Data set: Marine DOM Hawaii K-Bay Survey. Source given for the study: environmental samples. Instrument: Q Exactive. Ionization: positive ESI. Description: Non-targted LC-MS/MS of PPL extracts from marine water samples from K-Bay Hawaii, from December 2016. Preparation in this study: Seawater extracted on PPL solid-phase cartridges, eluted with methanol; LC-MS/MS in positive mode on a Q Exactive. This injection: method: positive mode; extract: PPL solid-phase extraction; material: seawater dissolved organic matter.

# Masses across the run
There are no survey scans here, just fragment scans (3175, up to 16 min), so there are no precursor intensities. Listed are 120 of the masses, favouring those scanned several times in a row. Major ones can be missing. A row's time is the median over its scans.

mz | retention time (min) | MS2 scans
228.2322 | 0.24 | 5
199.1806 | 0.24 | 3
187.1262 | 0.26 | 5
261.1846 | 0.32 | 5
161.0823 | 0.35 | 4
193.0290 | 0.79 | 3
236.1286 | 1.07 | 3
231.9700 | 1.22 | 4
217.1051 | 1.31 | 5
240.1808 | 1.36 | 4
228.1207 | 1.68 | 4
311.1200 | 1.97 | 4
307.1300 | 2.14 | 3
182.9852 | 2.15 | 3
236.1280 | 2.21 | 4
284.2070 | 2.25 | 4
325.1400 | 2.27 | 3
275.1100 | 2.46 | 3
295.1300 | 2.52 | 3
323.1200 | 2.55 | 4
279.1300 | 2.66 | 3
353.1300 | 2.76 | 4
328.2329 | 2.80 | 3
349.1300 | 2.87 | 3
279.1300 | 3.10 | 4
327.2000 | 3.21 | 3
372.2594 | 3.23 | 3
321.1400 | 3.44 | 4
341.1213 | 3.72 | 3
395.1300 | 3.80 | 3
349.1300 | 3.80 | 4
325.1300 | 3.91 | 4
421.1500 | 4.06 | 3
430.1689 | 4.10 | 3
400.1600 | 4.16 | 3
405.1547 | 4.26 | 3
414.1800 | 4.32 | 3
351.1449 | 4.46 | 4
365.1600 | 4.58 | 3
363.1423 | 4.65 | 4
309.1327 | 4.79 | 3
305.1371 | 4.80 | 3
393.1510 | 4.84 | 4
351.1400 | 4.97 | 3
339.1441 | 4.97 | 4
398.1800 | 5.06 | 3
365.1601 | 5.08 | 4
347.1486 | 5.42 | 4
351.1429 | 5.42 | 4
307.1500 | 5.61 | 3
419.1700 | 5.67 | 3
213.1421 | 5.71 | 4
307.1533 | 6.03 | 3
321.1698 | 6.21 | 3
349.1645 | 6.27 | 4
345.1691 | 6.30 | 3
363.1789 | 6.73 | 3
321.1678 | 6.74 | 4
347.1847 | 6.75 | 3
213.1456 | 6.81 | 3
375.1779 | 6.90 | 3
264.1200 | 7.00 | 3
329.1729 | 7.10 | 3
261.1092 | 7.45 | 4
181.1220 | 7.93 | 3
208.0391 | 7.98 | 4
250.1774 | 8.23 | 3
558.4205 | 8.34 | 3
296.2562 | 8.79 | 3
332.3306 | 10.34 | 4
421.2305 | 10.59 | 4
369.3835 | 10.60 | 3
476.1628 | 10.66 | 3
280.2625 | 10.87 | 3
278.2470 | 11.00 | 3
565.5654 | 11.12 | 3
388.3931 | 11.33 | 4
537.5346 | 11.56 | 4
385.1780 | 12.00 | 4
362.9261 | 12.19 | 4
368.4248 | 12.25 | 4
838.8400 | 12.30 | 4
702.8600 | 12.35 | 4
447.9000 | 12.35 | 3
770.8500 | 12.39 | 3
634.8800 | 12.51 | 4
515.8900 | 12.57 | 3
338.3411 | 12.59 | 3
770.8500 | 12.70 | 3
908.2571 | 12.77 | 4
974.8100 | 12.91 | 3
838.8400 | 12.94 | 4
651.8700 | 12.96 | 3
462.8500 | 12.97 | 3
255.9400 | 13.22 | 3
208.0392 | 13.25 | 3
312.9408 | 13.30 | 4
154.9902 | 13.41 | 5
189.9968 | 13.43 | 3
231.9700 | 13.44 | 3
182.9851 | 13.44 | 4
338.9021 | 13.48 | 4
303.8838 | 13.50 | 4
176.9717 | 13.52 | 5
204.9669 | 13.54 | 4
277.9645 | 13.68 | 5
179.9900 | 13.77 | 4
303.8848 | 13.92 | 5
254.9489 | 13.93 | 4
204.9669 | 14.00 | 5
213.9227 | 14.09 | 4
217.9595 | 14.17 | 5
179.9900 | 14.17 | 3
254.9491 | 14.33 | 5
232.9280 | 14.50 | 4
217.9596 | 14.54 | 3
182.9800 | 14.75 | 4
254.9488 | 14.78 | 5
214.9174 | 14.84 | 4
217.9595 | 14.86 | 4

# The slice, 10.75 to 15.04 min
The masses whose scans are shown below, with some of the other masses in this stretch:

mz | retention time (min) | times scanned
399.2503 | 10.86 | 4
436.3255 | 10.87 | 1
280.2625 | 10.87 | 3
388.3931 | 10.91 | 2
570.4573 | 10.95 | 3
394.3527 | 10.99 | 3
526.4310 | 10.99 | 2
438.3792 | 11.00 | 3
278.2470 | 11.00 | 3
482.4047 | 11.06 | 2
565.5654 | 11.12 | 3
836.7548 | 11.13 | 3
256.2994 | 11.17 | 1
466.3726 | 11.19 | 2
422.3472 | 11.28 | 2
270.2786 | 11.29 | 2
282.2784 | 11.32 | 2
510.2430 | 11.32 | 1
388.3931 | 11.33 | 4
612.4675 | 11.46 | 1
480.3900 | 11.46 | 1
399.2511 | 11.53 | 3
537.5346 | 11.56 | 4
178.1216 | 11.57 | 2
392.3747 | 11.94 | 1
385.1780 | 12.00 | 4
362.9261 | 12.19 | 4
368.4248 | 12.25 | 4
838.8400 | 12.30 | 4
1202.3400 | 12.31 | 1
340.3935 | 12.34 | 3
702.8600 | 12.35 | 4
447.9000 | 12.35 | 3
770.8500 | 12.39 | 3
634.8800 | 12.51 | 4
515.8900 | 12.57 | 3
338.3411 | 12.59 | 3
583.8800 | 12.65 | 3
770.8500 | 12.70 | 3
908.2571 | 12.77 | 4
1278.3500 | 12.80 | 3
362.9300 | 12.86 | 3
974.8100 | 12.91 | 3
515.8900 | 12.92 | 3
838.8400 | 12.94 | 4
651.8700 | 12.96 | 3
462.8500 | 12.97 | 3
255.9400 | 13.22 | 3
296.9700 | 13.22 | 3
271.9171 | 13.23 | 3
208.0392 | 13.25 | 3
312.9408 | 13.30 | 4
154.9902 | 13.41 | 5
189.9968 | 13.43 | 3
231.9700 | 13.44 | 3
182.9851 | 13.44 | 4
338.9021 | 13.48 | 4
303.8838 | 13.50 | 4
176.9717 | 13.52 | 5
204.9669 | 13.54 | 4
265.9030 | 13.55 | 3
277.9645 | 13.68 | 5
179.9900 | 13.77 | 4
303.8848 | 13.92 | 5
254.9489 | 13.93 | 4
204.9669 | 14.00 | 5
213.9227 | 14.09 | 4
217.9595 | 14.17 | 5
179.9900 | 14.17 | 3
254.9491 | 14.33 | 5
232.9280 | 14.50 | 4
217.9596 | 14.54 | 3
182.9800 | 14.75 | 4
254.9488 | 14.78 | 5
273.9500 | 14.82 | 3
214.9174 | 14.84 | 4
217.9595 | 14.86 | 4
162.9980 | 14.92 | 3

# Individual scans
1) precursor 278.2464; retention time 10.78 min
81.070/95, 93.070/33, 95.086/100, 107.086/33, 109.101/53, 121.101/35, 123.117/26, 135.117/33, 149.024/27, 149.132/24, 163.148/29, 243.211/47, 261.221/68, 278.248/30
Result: The ion is C18H32NO+.
Annotated peaks: 81.070 C6H9+; 93.070 C7H9+; 95.086 C7H11+; 107.086 C8H11+; 109.101 C8H13+; 121.101 C9H13+; 123.117 C9H15+; 135.117 C10H15+; 149.132 C11H17+; 163.148 C12H19+; 243.211 C18H27+; 261.221 C18H29O+; 278.248 precursor

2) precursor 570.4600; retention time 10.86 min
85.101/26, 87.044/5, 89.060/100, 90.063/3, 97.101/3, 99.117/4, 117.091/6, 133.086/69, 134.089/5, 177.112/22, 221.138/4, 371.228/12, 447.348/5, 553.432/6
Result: Level 3: related to the [M+NH4]+ ion of Polidocanol, CCCCCCCCCCCCOCCOCCOCCOCCOCCOCCOCCOCCOCCO, with -CH2O (-30.0106 Da). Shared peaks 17, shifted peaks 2. That gives C29H60O9 ([M+NH4]+). The formula is firmer than the structure.
Annotated peaks: 85.101 C6H13+; 87.044 C4H7O2+; 89.060 C4H9O2+; 97.101 C7H13+; 99.117 C7H15+; 117.091 C6H13O2+; 133.086 C6H13O3+; 177.112 C8H17O4+; 221.138 C10H21O5+; 371.228 C16H35O9+; 553.432 C29H61O9+

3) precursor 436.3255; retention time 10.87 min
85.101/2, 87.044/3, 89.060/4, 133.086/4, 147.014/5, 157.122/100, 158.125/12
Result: Ion C22H46NO7+, likely [M+NH4]+ of C22H42O7; structure open.
Annotated peaks: 89.060 C4H9O2+; 133.086 C6H13O3+; 157.122 C9H17O2+
Structure candidates for C22H42O7 [M+NH4]+, most likely first: CCCCCCC(=O)OCCOCCOCCOCCOC(=O)CCCCCC, p=45%; not listed, p=55%

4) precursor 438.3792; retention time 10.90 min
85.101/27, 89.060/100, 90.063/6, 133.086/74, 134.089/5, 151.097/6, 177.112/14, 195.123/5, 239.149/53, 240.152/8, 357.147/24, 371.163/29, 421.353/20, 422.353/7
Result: Ion C23H52NO6+, likely [M+NH4]+ of C23H48O6; structure open.
Annotated peaks: 85.101 C6H13+; 151.097 C6H15O4+; 195.123 C8H19O5+; 239.149 C10H23O6+; 421.353 C23H49O6+

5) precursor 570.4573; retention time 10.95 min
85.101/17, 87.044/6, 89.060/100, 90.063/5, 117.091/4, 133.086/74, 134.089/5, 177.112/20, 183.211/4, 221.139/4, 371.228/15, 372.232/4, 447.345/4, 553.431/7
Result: Level 3: related to the [M+NH4]+ ion of Polidocanol, CCCCCCCCCCCCOCCOCCOCCOCCOCCOCCOCCOCCOCCO, with -CH2O (-30.0106 Da). (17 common, 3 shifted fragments) Ion C29H64NO9+, neutral C29H60O9. Treat the relationship as a lead only.
Annotated peaks: 85.101 C6H13+; 87.044 C4H7O2+; 89.060 C4H9O2+; 117.091 C6H13O2+; 133.086 C6H13O3+; 177.112 C8H17O4+; 183.211 C13H27+; 221.139 C10H21O5+; 371.228 C16H35O9+; 553.431 C29H61O9+

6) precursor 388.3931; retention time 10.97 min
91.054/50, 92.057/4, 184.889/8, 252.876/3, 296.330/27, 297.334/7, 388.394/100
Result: [M]+ of C27H50N: N-Benzyldimethylstearyl ammonium, CCCCCCCCCCCCCCCCCC[N+](C)(C)Cc1ccccc1, or an isomer much like it. Class: Benzene and substituted derivatives.
Annotated peaks: 91.054 C7H7+; 296.330 C20H42N+; 388.394 precursor

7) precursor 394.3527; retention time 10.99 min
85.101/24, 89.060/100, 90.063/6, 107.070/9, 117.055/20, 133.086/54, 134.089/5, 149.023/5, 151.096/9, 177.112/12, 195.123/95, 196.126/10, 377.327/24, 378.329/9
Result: Ion C21H48NO5+, likely [M+NH4]+ of C21H44O5; structure open.
Annotated peaks: 85.101 C6H13+; 107.070 C4H11O3+; 117.055 C5H9O3+; 151.096 C6H15O4+; 195.123 C8H19O5+; 377.327 C21H45O5+
Structure candidates for C21H44O5 [M+NH4]+, most likely first: 2-[2-[2-(2-tridecoxyethoxy)ethoxy]ethoxy]ethanol, CCCCCCCCCCCCCOCCOCCOCCOCCO, p=13%; 2-[2-[2-(2-tridecan-7-yloxyethoxy)ethoxy]ethoxy]ethanol, CCCCCCC(CCCCCC)OCCOCCOCCOCCO, p=6%; CCCCCCCCCCCC(C)OCCOCCOCCOCCO (in silico), p=4%; not listed, p=77%

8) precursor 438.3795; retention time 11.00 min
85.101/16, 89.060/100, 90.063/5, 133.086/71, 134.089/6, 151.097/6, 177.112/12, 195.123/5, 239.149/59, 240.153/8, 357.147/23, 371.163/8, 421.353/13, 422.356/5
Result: Ion C23H52NO6+, likely [M+NH4]+ of C23H48O6; structure open.
Annotated peaks: 85.101 C6H13+; 151.097 C6H15O4+; 195.123 C8H19O5+; 239.149 C10H23O6+; 421.353 C23H49O6+

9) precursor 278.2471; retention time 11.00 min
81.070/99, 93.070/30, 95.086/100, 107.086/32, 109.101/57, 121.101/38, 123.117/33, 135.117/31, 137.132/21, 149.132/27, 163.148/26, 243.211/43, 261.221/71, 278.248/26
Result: The ion is C18H32NO+.
Annotated peaks: 81.070 C6H9+; 93.070 C7H9+; 95.086 C7H11+; 107.086 C8H11+; 109.101 C8H13+; 121.101 C9H13+; 123.117 C9H15+; 135.117 C10H15+; 137.132 C10H17+; 149.132 C11H17+; 163.148 C12H19+; 243.211 C18H27+; 261.221 C18H29O+; 278.248 precursor

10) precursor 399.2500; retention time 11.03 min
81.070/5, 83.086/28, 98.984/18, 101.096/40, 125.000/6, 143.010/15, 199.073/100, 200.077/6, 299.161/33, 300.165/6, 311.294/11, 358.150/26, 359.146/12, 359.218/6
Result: Level 3: C18H39O7P | [M+H]+ | Tri(butoxyethyl)phosphate or isomer | CCCCOCCOP(=O)(OCCOCCCC)OCCOCCCC.
Annotated peaks: 83.086 C6H11+; 98.984 H4O4P+; 101.096 C6H13O+; 125.000 C2H6O4P+; 143.010 C2H8O5P+; 199.073 C6H16O5P+; 299.161 C12H28O6P+

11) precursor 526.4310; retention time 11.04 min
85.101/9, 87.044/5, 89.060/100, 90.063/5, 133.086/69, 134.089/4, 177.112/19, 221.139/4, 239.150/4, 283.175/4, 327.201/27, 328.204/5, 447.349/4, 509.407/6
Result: Ion C27H60NO8+, likely [M+NH4]+ of C27H56O8; structure open.
Annotated peaks: 85.101 C6H13+; 87.044 C4H7O2+; 327.201 C14H31O8+; 509.407 C27H57O8+
Structure candidates for C27H56O8 [M+NH4]+, most likely first: CCCCCCCCCCCCCOCCOCCOCCOCCOCCOCCOCCO, p=19%; CCCCCCCCCCCC(C)OCCOCCOCCOCCOCCOCCOCCO (in silico), p=10%; not listed, p=71%

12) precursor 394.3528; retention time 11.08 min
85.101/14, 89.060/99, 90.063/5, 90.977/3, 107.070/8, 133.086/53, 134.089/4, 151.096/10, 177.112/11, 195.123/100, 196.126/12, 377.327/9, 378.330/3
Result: Ion C21H48NO5+, likely [M+NH4]+ of C21H44O5; structure open.
Annotated peaks: 85.101 C6H13+; 107.070 C4H11O3+; 151.096 C6H15O4+; 195.123 C8H19O5+; 377.327 C21H45O5+
Structure candidates for C21H44O5 [M+NH4]+, most likely first: 2-[2-[2-(2-tridecoxyethoxy)ethoxy]ethoxy]ethanol, CCCCCCCCCCCCCOCCOCCOCCOCCO, p=13%; 2-[2-[2-(2-tridecan-7-yloxyethoxy)ethoxy]ethoxy]ethanol, CCCCCCC(CCCCCC)OCCOCCOCCOCCO, p=6%; CCCCCCCCCCCC(C)OCCOCCOCCOCCO (in silico), p=4%; not listed, p=77%

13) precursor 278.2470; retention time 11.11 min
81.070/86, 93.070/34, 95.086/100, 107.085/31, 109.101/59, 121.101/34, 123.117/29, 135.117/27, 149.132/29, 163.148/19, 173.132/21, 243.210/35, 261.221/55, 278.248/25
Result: The ion is C18H32NO+.
Annotated peaks: 81.070 C6H9+; 93.070 C7H9+; 95.086 C7H11+; 107.085 C8H11+; 109.101 C8H13+; 121.101 C9H13+; 123.117 C9H15+; 135.117 C10H15+; 149.132 C11H17+; 163.148 C12H19+; 243.210 C18H27+; 261.221 C18H29O+; 278.248 precursor

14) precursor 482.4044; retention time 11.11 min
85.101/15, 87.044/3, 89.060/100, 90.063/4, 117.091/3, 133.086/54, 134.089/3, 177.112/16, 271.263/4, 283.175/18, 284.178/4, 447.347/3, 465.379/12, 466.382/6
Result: Ion C25H56NO7+, likely [M+NH4]+ of C25H52O7; structure open.
Annotated peaks: 85.101 C6H13+; 283.175 C12H27O7+; 465.379 C25H53O7+

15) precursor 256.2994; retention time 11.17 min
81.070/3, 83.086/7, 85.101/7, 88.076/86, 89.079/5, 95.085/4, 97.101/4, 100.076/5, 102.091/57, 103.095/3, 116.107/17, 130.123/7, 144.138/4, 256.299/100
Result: Tentative composition C17H38N+. A better scan would help confirm this.

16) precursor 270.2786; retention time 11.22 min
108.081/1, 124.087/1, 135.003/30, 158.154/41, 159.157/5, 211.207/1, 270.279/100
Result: The ion is C17H36NO+.
Annotated peaks: 158.154 C9H20NO+; 270.279 precursor
Structure candidates for C17H35NO [M+H]+, most likely first: N-octylnonanamide, CCCCCCCCNC(=O)CCCCCCCC, p=11%; not listed, p=89%

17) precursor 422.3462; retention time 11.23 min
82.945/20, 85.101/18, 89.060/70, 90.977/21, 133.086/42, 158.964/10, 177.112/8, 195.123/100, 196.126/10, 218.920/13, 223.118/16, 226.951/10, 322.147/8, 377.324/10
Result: Ion C22H48NO6+, likely [M+NH4]+ of C22H44O6; structure open.
Annotated peaks: 85.101 C6H13+; 195.123 C8H19O5+; 223.118 C9H19O6+; 377.324 C21H45O5+
Structure candidates for C22H44O6 [M+NH4]+, most likely first: CCCCCCCCCCCCCOCCOCCOCCOCCOC=O (in silico), p=12%; not listed, p=88%

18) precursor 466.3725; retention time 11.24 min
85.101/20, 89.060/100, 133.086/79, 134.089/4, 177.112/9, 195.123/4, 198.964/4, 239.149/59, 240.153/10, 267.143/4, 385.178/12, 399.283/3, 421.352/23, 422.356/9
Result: Ion C24H52NO7+, likely [M+NH4]+ of C24H48O7; structure open.
Annotated peaks: 85.101 C6H13+; 239.149 C10H23O6+; 421.352 C23H49O6+

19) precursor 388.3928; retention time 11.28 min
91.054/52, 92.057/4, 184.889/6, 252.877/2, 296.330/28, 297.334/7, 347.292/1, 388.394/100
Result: [M]+ of C27H50N: N-Benzyldimethylstearyl ammonium, CCCCCCCCCCCCCCCCCC[N+](C)(C)Cc1ccccc1, or an isomer much like it.
Annotated peaks: 91.054 C7H7+; 296.330 C20H42N+; 388.394 precursor

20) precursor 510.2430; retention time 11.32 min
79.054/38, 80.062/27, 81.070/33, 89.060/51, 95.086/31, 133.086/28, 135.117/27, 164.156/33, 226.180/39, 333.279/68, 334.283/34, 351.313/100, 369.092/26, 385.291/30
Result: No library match. No confident formula. By mass alone: 135.117 C10H15+, 95.086 C7H11+, 89.060 C4H9O2+, 81.070 C6H9+, 79.054 C6H7+.

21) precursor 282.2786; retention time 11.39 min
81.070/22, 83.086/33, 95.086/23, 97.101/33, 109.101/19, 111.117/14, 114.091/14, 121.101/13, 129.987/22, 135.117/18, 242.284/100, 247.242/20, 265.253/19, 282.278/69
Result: The ion is C18H36NO+. Possibly formed in the source.
Annotated peaks: 81.070 C6H9+; 83.086 C6H11+; 95.086 C7H11+; 97.101 C7H13+; 109.101 C8H13+; 111.117 C8H15+; 114.091 C6H12NO+; 121.101 C9H13+; 135.117 C10H15+; 247.242 C18H31+; 265.253 C18H33O+; 282.278 precursor

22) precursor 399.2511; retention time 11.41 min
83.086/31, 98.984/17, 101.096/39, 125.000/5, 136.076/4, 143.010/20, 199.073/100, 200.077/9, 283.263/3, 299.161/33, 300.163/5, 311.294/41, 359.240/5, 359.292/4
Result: Best structure, with high confidence: Tri(butoxyethyl)phosphate, CCCCOCCOP(=O)(OCCOCCCC)OCCOCCCC (C18H39O7P, [M+H]+).
Annotated peaks: 83.086 C6H11+; 98.984 H4O4P+; 101.096 C6H13O+ (*CCOCCCC); 125.000 C2H6O4P+; 143.010 C2H8O5P+; 199.073 C6H16O5P+; 299.161 C12H28O6P+ (*OP(=O)(OCCOCCCC)OCCOCCCC)
Structure candidates for C18H39O7P [M+H]+, most likely first: Tri(butoxyethyl)phosphate, CCCCOCCOP(=O)(OCCOCCCC)OCCOCCCC, p=91%; not listed, p=9%

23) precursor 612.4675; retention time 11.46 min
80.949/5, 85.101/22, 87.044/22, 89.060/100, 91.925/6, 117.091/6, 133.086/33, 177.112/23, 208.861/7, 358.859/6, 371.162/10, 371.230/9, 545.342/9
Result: Ion C31H66NO10+, likely [M+NH4]+ of C31H62O10; structure open.
Annotated peaks: 85.101 C6H13+; 87.044 C4H7O2+; 89.060 C4H9O2+; 117.091 C6H13O2+; 133.086 C6H13O3+; 177.112 C8H17O4+; 371.230 C16H35O9+

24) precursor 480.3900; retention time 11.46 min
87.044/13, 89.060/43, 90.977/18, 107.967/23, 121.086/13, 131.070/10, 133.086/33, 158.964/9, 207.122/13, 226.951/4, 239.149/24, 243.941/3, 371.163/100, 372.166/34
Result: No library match. No confident formula. By mass alone: 121.086 C5H13O3+, 89.060 C4H9O2+, 87.044 C4H7O2+.

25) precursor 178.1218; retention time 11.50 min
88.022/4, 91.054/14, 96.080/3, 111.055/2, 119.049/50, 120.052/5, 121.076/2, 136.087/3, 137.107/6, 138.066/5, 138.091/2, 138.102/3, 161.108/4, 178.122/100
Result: The ion is C11H16NO+.
Annotated peaks: 91.054 C7H7+; 96.080 C6H10N+; 119.049 C8H7O+; 138.091 C8H12NO+; 178.122 precursor

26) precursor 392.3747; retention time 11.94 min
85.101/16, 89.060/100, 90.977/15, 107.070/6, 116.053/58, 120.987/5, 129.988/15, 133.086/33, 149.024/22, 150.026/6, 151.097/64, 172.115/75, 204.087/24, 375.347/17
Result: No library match. No confident formula. Mass differences fit NH3 to 375.347. By mass alone: 107.070 C4H11O3+, 89.060 C4H9O2+, 85.101 C6H13+.

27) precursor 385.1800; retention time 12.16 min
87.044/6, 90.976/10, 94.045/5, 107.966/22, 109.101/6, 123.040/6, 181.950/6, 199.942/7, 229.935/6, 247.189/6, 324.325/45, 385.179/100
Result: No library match. No confident formula. By mass alone: 109.101 C8H13+, 87.044 C4H7O2+.

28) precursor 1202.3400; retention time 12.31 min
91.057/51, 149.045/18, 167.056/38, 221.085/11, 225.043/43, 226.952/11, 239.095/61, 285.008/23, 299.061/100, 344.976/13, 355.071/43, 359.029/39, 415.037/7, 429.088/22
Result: Likely siloxane background ion.

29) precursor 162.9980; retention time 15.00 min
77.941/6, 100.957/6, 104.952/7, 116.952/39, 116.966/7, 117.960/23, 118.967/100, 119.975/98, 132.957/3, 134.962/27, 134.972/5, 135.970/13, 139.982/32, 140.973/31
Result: Likely inorganic or metal-containing ion.

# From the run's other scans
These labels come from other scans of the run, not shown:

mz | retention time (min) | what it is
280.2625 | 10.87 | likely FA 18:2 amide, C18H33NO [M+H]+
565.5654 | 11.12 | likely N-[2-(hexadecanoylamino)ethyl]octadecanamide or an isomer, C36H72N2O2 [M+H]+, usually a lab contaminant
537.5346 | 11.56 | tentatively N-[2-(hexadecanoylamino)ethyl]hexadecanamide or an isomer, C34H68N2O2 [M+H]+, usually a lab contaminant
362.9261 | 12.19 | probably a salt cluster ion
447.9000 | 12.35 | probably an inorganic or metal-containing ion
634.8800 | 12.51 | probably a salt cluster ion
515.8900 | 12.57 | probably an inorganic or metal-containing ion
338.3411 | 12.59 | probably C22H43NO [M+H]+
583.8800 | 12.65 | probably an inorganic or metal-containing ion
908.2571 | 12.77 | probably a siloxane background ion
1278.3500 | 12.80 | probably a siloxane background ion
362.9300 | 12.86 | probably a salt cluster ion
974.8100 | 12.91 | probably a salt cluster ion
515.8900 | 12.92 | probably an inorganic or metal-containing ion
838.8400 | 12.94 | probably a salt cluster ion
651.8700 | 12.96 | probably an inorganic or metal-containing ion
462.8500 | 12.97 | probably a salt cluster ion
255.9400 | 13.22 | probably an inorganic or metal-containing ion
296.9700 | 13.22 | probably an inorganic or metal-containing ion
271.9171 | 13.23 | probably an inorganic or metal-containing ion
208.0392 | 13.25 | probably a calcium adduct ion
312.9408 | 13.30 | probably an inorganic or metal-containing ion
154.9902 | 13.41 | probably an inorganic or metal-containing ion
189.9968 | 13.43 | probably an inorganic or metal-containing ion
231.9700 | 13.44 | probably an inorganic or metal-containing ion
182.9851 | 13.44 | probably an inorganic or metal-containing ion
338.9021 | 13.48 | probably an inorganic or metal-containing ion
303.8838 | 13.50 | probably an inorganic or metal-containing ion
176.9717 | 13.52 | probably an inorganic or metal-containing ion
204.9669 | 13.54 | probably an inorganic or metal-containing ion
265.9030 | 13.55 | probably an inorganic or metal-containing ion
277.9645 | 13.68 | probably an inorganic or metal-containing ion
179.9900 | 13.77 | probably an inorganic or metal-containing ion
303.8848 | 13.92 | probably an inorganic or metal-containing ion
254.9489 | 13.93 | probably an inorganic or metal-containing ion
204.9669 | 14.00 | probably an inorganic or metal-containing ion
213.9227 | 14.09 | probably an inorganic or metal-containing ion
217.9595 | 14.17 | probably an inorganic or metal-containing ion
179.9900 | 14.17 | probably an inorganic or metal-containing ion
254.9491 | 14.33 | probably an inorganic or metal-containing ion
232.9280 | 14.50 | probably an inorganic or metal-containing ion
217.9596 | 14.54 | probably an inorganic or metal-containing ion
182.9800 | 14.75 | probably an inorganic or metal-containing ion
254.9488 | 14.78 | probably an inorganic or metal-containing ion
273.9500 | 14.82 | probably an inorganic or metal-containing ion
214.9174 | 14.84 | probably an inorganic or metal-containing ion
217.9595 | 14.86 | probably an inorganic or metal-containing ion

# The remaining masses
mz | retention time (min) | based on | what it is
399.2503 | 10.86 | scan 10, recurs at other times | tentatively Tri(butoxyethyl)phosphate or an isomer, C18H39O7P [M+H]+, usually a lab contaminant (perhaps background, or a peak's tail)
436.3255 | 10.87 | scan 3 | probably C22H42O7 [M+NH4]+
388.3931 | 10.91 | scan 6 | N-Benzyldimethylstearyl ammonium or an isomer, C27H50N [M]+, usually a lab contaminant
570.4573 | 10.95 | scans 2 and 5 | probably C29H60O9 [M+NH4]+, in a PEG-type series, so probably a contaminant
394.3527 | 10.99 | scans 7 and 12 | probably C21H44O5 [M+NH4]+, in a PEG-type series, so probably a contaminant
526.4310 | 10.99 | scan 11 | probably C27H56O8 [M+NH4]+, in a PEG-type series, so probably a contaminant
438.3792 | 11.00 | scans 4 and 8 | probably C23H48O6 [M+NH4]+, in a PEG-type series, so probably a contaminant
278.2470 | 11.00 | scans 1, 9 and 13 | C18H32NO+
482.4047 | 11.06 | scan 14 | probably C25H52O7 [M+NH4]+, in a PEG-type series, so probably a contaminant
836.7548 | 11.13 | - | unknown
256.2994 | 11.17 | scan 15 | tentatively C17H38N+
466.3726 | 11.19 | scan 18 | probably C24H48O7 [M+NH4]+, in a PEG-type series, so probably a contaminant
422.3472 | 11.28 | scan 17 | probably C22H44O6 [M+NH4]+, in a PEG-type series, so probably a contaminant
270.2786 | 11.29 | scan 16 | C17H36NO+
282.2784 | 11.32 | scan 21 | C18H36NO+
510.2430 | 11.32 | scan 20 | unknown
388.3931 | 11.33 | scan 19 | N-Benzyldimethylstearyl ammonium or an isomer, C27H50N [M]+, usually a lab contaminant
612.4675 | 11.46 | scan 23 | probably C31H62O10 [M+NH4]+
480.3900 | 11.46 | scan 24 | unknown
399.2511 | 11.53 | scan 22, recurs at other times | Tri(butoxyethyl)phosphate, C18H39O7P [M+H]+, usually a lab contaminant (perhaps background, or a peak's tail)
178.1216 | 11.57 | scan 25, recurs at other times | C11H16NO+ (perhaps background, or a peak's tail)
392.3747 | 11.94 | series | likely a PEG-type polymer or detergent, in a series with steps of C2H4O
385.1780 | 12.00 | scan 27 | unknown
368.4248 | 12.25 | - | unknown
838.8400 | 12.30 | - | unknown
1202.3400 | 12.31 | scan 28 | probably a siloxane background ion
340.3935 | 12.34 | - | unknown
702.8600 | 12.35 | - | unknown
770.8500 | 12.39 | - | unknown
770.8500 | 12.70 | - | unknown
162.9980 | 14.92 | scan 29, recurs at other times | probably an inorganic or metal-containing ion (perhaps background, or a peak's tail)